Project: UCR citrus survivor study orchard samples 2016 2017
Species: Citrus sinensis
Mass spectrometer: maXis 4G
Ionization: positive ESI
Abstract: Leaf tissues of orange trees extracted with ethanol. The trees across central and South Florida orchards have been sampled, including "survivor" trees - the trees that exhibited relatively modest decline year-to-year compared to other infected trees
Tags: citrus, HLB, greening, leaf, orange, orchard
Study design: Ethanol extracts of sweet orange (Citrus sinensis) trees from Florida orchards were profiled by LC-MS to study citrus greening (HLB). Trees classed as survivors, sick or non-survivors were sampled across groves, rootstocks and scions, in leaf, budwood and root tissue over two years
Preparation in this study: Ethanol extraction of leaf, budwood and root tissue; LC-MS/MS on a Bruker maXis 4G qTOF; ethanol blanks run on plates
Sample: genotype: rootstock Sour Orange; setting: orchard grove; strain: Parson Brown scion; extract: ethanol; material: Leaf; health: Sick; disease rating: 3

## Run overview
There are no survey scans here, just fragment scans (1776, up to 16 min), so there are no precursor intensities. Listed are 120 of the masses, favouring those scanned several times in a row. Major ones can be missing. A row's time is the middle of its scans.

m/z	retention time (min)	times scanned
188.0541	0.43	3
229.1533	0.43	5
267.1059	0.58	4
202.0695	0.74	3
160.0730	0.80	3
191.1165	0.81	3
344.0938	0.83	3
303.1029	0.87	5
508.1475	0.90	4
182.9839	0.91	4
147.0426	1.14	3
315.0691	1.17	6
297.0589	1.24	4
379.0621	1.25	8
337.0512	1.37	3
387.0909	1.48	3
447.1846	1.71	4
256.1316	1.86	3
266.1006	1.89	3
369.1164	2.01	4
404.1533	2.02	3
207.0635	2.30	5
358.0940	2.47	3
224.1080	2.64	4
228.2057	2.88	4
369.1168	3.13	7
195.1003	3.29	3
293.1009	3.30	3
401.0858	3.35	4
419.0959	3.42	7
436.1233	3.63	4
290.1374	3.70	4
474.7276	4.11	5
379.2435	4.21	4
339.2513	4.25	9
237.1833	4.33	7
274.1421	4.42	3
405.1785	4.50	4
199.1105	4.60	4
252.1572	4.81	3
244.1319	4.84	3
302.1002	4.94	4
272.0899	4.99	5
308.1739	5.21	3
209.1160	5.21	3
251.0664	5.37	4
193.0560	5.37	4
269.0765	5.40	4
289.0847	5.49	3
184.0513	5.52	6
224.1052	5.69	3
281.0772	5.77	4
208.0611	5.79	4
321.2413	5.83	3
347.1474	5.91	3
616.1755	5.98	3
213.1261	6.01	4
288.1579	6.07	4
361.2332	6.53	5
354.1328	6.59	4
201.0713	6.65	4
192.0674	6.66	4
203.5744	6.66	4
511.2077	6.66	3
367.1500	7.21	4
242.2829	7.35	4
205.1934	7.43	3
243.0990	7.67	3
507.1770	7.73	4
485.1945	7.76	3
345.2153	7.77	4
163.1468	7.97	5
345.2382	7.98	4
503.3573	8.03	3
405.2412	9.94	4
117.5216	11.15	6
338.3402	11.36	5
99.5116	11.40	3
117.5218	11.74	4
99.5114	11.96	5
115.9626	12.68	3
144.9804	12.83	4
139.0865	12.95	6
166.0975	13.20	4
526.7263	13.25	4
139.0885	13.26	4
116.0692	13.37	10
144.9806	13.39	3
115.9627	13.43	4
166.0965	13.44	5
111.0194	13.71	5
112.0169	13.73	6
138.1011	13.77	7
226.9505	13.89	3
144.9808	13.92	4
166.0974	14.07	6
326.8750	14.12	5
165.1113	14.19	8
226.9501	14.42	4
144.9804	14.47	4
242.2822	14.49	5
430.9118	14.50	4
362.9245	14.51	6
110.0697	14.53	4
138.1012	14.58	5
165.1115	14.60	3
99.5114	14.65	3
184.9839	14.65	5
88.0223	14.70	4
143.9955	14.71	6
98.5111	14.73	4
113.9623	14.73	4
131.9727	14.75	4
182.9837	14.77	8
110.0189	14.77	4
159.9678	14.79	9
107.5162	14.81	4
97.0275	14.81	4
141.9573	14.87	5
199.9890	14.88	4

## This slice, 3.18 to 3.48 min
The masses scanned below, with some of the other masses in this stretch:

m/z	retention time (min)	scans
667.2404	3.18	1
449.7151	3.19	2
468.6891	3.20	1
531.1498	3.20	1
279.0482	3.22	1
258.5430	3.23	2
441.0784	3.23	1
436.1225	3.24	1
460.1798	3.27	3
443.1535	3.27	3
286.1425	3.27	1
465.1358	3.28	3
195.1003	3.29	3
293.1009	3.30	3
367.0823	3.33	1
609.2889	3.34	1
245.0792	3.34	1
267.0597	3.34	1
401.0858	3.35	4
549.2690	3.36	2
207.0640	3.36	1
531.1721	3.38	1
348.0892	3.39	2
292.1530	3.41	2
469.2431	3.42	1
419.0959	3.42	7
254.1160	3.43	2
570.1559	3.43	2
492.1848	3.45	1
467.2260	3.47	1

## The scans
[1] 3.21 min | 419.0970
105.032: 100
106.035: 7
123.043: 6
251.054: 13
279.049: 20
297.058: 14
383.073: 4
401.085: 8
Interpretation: Composition C20H19O10+; not identified further. Confidence 0.99.
Peaks: 401.085 C20H17O9+ (H2O lost); 383.073 C20H15O8+ (2 H2O lost); 297.058 C13H13O8+ (C7H6O2 lost); 279.049 C13H11O7+ (C7H8O3 lost); 251.054 C12H11O6+ (C8H8O4 lost); 123.043 C7H7O2+; 105.032 C7H5O+

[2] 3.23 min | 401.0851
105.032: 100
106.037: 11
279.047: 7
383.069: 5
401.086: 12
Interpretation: Best ion formula, uncertain: C20H17O9+. This ion alone may not settle the call. Confidence 0.77.
Peaks: 401.086 C20H17O9+ (precursor); 279.047 C13H11O7+ (C7H6O2 lost); 105.032 C7H5O+

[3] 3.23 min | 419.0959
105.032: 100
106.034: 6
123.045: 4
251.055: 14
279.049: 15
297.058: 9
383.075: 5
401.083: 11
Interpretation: Composition C20H19O10+; not identified further. Confidence 0.99.
Peaks: 401.083 C20H17O9+ (H2O lost); 383.075 C20H15O8+ (2 H2O lost); 297.058 C13H13O8+ (C7H6O2 lost); 279.049 C13H11O7+ (C7H8O3 lost); 105.032 C7H5O+

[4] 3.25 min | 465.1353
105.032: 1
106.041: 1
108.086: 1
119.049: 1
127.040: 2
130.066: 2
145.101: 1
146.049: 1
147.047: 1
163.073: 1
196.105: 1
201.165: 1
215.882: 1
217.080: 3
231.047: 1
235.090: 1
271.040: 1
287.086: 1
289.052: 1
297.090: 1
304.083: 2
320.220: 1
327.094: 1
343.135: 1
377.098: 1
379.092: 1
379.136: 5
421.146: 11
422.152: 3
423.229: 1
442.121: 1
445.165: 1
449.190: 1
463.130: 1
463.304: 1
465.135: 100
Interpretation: Best ion formula, uncertain: C20H26NaO11+. This scan alone may not settle the call.

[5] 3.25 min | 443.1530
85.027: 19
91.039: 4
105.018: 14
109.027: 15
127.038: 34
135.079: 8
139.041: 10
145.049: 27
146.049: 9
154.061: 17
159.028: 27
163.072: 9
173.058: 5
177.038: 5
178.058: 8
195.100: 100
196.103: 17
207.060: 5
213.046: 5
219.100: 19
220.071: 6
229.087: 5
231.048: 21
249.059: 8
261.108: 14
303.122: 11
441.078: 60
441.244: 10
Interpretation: Ion C20H27O11+, likely [M+H]+ of C20H26O11; structure open. Confidence 0.92.
Peaks: 303.122 C17H19O5+ (C3H8O6 lost); 249.059 C9H13O8+ (C11H14O3 lost); 231.048 C9H11O7+; 219.100 C13H15O3+; 195.100 C11H15O3+; 177.038 C6H9O6+; 173.058 C11H9O2+; 159.028 C6H7O5+; 154.061 C8H10O3+•; 145.049 C6H9O4+; 135.079 C9H11O+; 127.038 C6H7O3+; 109.027 C6H5O2+; 105.018 C3H5O4+; 91.039 C3H7O3+; 85.027 C4H5O2+

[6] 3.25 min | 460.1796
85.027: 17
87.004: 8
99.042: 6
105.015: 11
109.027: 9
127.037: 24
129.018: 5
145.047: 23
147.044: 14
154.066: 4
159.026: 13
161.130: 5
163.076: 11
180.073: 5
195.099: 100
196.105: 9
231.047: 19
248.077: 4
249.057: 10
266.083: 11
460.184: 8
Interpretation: Comes out with scan 5, and the two masses fit one molecule, C20H26O11, as [M+H]+ there and [M+NH4]+ here. So this ion is probably C20H30NO11+.
Peaks: 266.083 C9H16NO8+ (C11H14O3 lost); 249.057 C9H13O8+; 231.047 C9H11O7+; 195.099 C11H15O3+; 161.130 C12H17+; 159.026 C6H7O5+; 145.047 C6H9O4+; 129.018 C5H5O4+; 127.037 C6H7O3+; 109.027 C6H5O2+; 85.027 C4H5O2+

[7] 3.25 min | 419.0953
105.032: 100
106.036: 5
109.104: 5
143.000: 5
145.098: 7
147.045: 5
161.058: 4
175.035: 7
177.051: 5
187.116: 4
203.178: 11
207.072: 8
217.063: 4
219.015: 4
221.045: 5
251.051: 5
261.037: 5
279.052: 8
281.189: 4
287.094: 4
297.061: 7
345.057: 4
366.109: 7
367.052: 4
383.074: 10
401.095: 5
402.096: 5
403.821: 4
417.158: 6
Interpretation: Composition C20H19O10+; not identified further. This scan alone may not settle the call. Confidence 0.97.
Peaks: 383.074 C20H15O8+ (2 H2O lost); 345.057 C17H13O8+ (C3H6O2 lost); 261.037 C13H9O6+ (C7H10O4 lost); 217.063 C16H9O+; 161.058 C10H9O2+; 105.032 C7H5O+

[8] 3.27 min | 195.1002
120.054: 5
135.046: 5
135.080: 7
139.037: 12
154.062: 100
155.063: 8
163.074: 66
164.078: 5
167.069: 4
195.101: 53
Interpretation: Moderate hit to 4-Allyl-2,6-dimethoxyphenol, C=CCc1cc(OC)c(O)c(OC)c1; C11H14O3 as [M+H]+. The formula is firmer than the structure.
Peaks: 195.101 C11H15O3+ (precursor); 167.069 C9H11O3+ (C2H4 lost); 163.074 C10H11O2+ (CH4O lost); 154.062 C8H10O3+•; 139.037 C7H7O3+ (C4H8 lost)

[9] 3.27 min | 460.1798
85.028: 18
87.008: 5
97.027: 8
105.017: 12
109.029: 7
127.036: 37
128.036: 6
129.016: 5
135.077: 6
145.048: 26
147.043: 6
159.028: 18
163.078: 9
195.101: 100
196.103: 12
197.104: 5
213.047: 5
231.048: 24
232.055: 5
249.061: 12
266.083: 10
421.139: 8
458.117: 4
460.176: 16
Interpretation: Comes out with scan 5, and together they fit one molecule, C20H26O11, as [M+H]+ there and [M+NH4]+ here. That would make the ion C20H30NO11+.
Peaks: 460.176 C20H30NO11+ (precursor); 249.061 C12H11NO5+•; 231.048 C9H11O7+; 195.101 C14H13N+•; 159.028 C6H7O5+; 147.043 C9H7O2+; 145.048 C6H9O4+; 129.016 C5H5O4+; 105.017 C3H5O4+; 97.027 C5H5O2+; 87.008 C3H3O3+; 85.028 C4H5O2+

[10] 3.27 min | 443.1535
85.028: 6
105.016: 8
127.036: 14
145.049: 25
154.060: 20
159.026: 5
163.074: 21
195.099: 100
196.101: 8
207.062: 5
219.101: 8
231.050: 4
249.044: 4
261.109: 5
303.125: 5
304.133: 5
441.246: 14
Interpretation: Ion C20H27O11+, likely [M+H]+ of C20H26O11; structure open. Confidence 0.92.
Peaks: 261.109 C15H17O4+ (C5H10O7 lost); 219.101 C13H15O3+; 207.062 C11H11O4+; 195.099 C11H15O3+; 163.074 C10H11O2+; 159.026 C6H7O5+; 154.060 C8H10O3+•; 105.016 C3H5O4+; 85.028 C4H5O2+

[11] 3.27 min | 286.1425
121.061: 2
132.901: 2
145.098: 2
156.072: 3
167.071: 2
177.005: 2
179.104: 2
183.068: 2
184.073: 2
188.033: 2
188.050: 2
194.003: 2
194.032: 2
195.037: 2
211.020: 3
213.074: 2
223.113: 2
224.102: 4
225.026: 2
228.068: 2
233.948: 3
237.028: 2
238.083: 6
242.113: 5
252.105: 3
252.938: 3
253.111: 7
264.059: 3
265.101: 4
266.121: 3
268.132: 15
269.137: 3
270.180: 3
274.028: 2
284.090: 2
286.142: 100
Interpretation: Composition C17H20NO3+; not identified further.

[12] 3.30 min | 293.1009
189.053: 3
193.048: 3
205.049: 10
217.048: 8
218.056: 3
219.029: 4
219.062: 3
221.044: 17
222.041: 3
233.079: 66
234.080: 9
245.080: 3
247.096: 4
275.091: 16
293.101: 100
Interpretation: Ion C15H17O6+, likely [M+H]+ of C15H16O6; structure open. Confidence 0.99.
Candidates for C15H16O6 [M+H]+, with the chance of each: Grandmarin, COc1cc2c(c3oc(=O)ccc13)C(O)C(O)C(C)(C)O2 (32%); none of these (68%)
Peaks: 293.101 C15H17O6+ (precursor); 245.080 C14H13O4+ (CH4O2 lost); 233.079 C13H13O4+ (C2H4O2 lost); 221.044 C11H9O5+ (C4H8O lost); 219.062 C12H11O4+ (C3H6O2 lost); 217.048 C12H9O4+ (C3H8O2 lost); 205.049 C11H9O4+ (C4H8O2 lost); 193.048 C10H9O4+ (C5H8O2 lost); 189.053 C11H9O3+ (C4H8O3 lost)

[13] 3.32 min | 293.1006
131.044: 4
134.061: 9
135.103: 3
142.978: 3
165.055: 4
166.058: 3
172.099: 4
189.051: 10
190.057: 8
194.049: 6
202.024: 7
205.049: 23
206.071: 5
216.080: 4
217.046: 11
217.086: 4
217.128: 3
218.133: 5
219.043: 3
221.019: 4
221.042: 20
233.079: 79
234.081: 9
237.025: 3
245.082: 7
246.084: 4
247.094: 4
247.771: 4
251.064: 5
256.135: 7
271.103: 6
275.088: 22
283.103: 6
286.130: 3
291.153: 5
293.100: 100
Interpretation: Composition C15H17O6+; not identified further. Confidence 0.97.
Peaks: 293.100 C15H17O6+ (precursor); 275.088 C15H15O5+ (H2O lost); 247.094 C14H15O4+ (CH2O2 lost); 233.079 C13H13O4+ (C2H4O2 lost); 221.042 C11H9O5+ (C4H8O lost); 217.046 C12H9O4+ (C3H8O2 lost)

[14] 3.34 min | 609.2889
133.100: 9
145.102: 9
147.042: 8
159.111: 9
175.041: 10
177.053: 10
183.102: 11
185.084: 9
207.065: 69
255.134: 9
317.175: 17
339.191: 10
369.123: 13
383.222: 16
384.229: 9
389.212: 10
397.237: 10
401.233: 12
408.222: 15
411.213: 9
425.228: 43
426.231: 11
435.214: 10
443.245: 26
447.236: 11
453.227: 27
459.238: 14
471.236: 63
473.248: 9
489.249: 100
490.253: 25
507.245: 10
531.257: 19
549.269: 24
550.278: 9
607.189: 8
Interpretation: Best ion formula, uncertain: C31H45O12+. This scan alone may not settle the call.

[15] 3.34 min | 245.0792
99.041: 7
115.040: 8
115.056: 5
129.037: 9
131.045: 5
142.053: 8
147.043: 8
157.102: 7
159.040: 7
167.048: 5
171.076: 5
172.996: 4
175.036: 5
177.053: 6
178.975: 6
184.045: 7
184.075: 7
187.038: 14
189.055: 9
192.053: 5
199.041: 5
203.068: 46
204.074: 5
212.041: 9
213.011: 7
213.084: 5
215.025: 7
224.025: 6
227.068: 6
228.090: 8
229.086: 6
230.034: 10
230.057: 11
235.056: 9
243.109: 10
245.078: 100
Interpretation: Composition C14H13O4+; not identified further.

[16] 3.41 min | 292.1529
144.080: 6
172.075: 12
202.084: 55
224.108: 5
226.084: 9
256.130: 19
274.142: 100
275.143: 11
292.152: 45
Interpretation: Ion C16H22NO4+, likely [M+H]+ of C16H21NO4; structure open. Confidence 0.97.
Candidates for C16H21NO4 [M+H]+, with the chance of each: Edulinine, COc1c(CC(O)C(C)(C)O)c(=O)n(C)c2ccccc12 (48%); none of these (52%)
Peaks: 292.152 C16H22NO4+ (precursor); 274.142 C16H20NO3+ (H2O lost); 256.130 C16H18NO2+ (2 H2O lost); 226.084 C14H12NO2+; 202.084 C12H12NO2+ (C4H10O2 lost); 144.080 C10H10N+ (C6H12O4 lost)

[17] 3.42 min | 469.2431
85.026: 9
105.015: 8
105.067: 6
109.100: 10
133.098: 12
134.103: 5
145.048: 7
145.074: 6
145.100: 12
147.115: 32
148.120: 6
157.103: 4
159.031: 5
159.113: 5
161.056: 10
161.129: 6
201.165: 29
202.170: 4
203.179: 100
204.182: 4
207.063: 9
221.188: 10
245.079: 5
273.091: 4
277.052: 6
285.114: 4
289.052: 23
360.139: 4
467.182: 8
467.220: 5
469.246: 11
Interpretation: Fragments with one fitting formula: 147.115 C11H15+, 145.100 C11H13+, 145.074 C9H9N2+, 109.100 C8H13+. Formula: undetermined. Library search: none.

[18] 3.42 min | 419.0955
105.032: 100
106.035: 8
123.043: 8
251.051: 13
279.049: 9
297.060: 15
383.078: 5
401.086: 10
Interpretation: Composition C20H19O10+; not identified further. Confidence 0.99. Class: Organooxygen compounds.
Peaks: 279.049 C13H11O7+ (C7H8O3 lost); 251.051 C12H11O6+ (C8H8O4 lost); 123.043 C7H7O2+; 105.032 C7H5O+

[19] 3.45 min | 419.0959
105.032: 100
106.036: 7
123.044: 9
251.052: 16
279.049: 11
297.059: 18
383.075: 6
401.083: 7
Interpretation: Composition C20H19O10+; not identified further. Confidence 0.99.
Peaks: 401.083 C20H17O9+ (H2O lost); 383.075 C20H15O8+ (2 H2O lost); 297.059 C13H13O8+ (C7H6O2 lost); 279.049 C13H11O7+ (C7H8O3 lost); 251.052 C12H11O6+ (C8H8O4 lost); 123.044 C7H7O2+; 105.032 C7H5O+

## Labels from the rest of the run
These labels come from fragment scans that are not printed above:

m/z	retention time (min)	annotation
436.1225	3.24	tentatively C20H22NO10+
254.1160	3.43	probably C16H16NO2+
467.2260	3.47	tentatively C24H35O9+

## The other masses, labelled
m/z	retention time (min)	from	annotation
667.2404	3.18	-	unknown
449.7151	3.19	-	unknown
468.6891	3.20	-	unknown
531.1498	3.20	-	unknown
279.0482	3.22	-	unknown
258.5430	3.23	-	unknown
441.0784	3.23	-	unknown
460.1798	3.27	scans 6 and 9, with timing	probably [M+NH4]+ of the molecule that gives 443.1535 (C20H26O11)
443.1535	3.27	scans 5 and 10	probably C20H26O11 [M+H]+
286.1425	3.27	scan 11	probably C17H20NO3+
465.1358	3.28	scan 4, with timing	probably [M+Na]+ of the molecule that gives 443.1535 (C20H26O11)
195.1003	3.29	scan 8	tentatively 4-Allyl-2,6-dimethoxyphenol or an isomer, C11H14O3 [M+H]+
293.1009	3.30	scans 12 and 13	probably C15H16O6 [M+H]+
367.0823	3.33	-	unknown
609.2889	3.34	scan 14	tentatively C31H45O12+
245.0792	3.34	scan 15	probably C14H13O4+
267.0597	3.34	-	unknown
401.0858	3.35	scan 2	tentatively C20H17O9+
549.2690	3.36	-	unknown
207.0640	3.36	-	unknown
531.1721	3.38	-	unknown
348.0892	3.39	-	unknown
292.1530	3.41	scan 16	probably C16H21NO4 [M+H]+
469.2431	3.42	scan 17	unknown
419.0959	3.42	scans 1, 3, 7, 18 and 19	C20H19O10+
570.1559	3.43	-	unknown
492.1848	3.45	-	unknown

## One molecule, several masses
- At 3.27 min, 3 masses probably come from one molecule, C20H26O11: 443.1535 [M+H]+, 465.1358 [M+Na]+ and 460.1798 [M+NH4]+.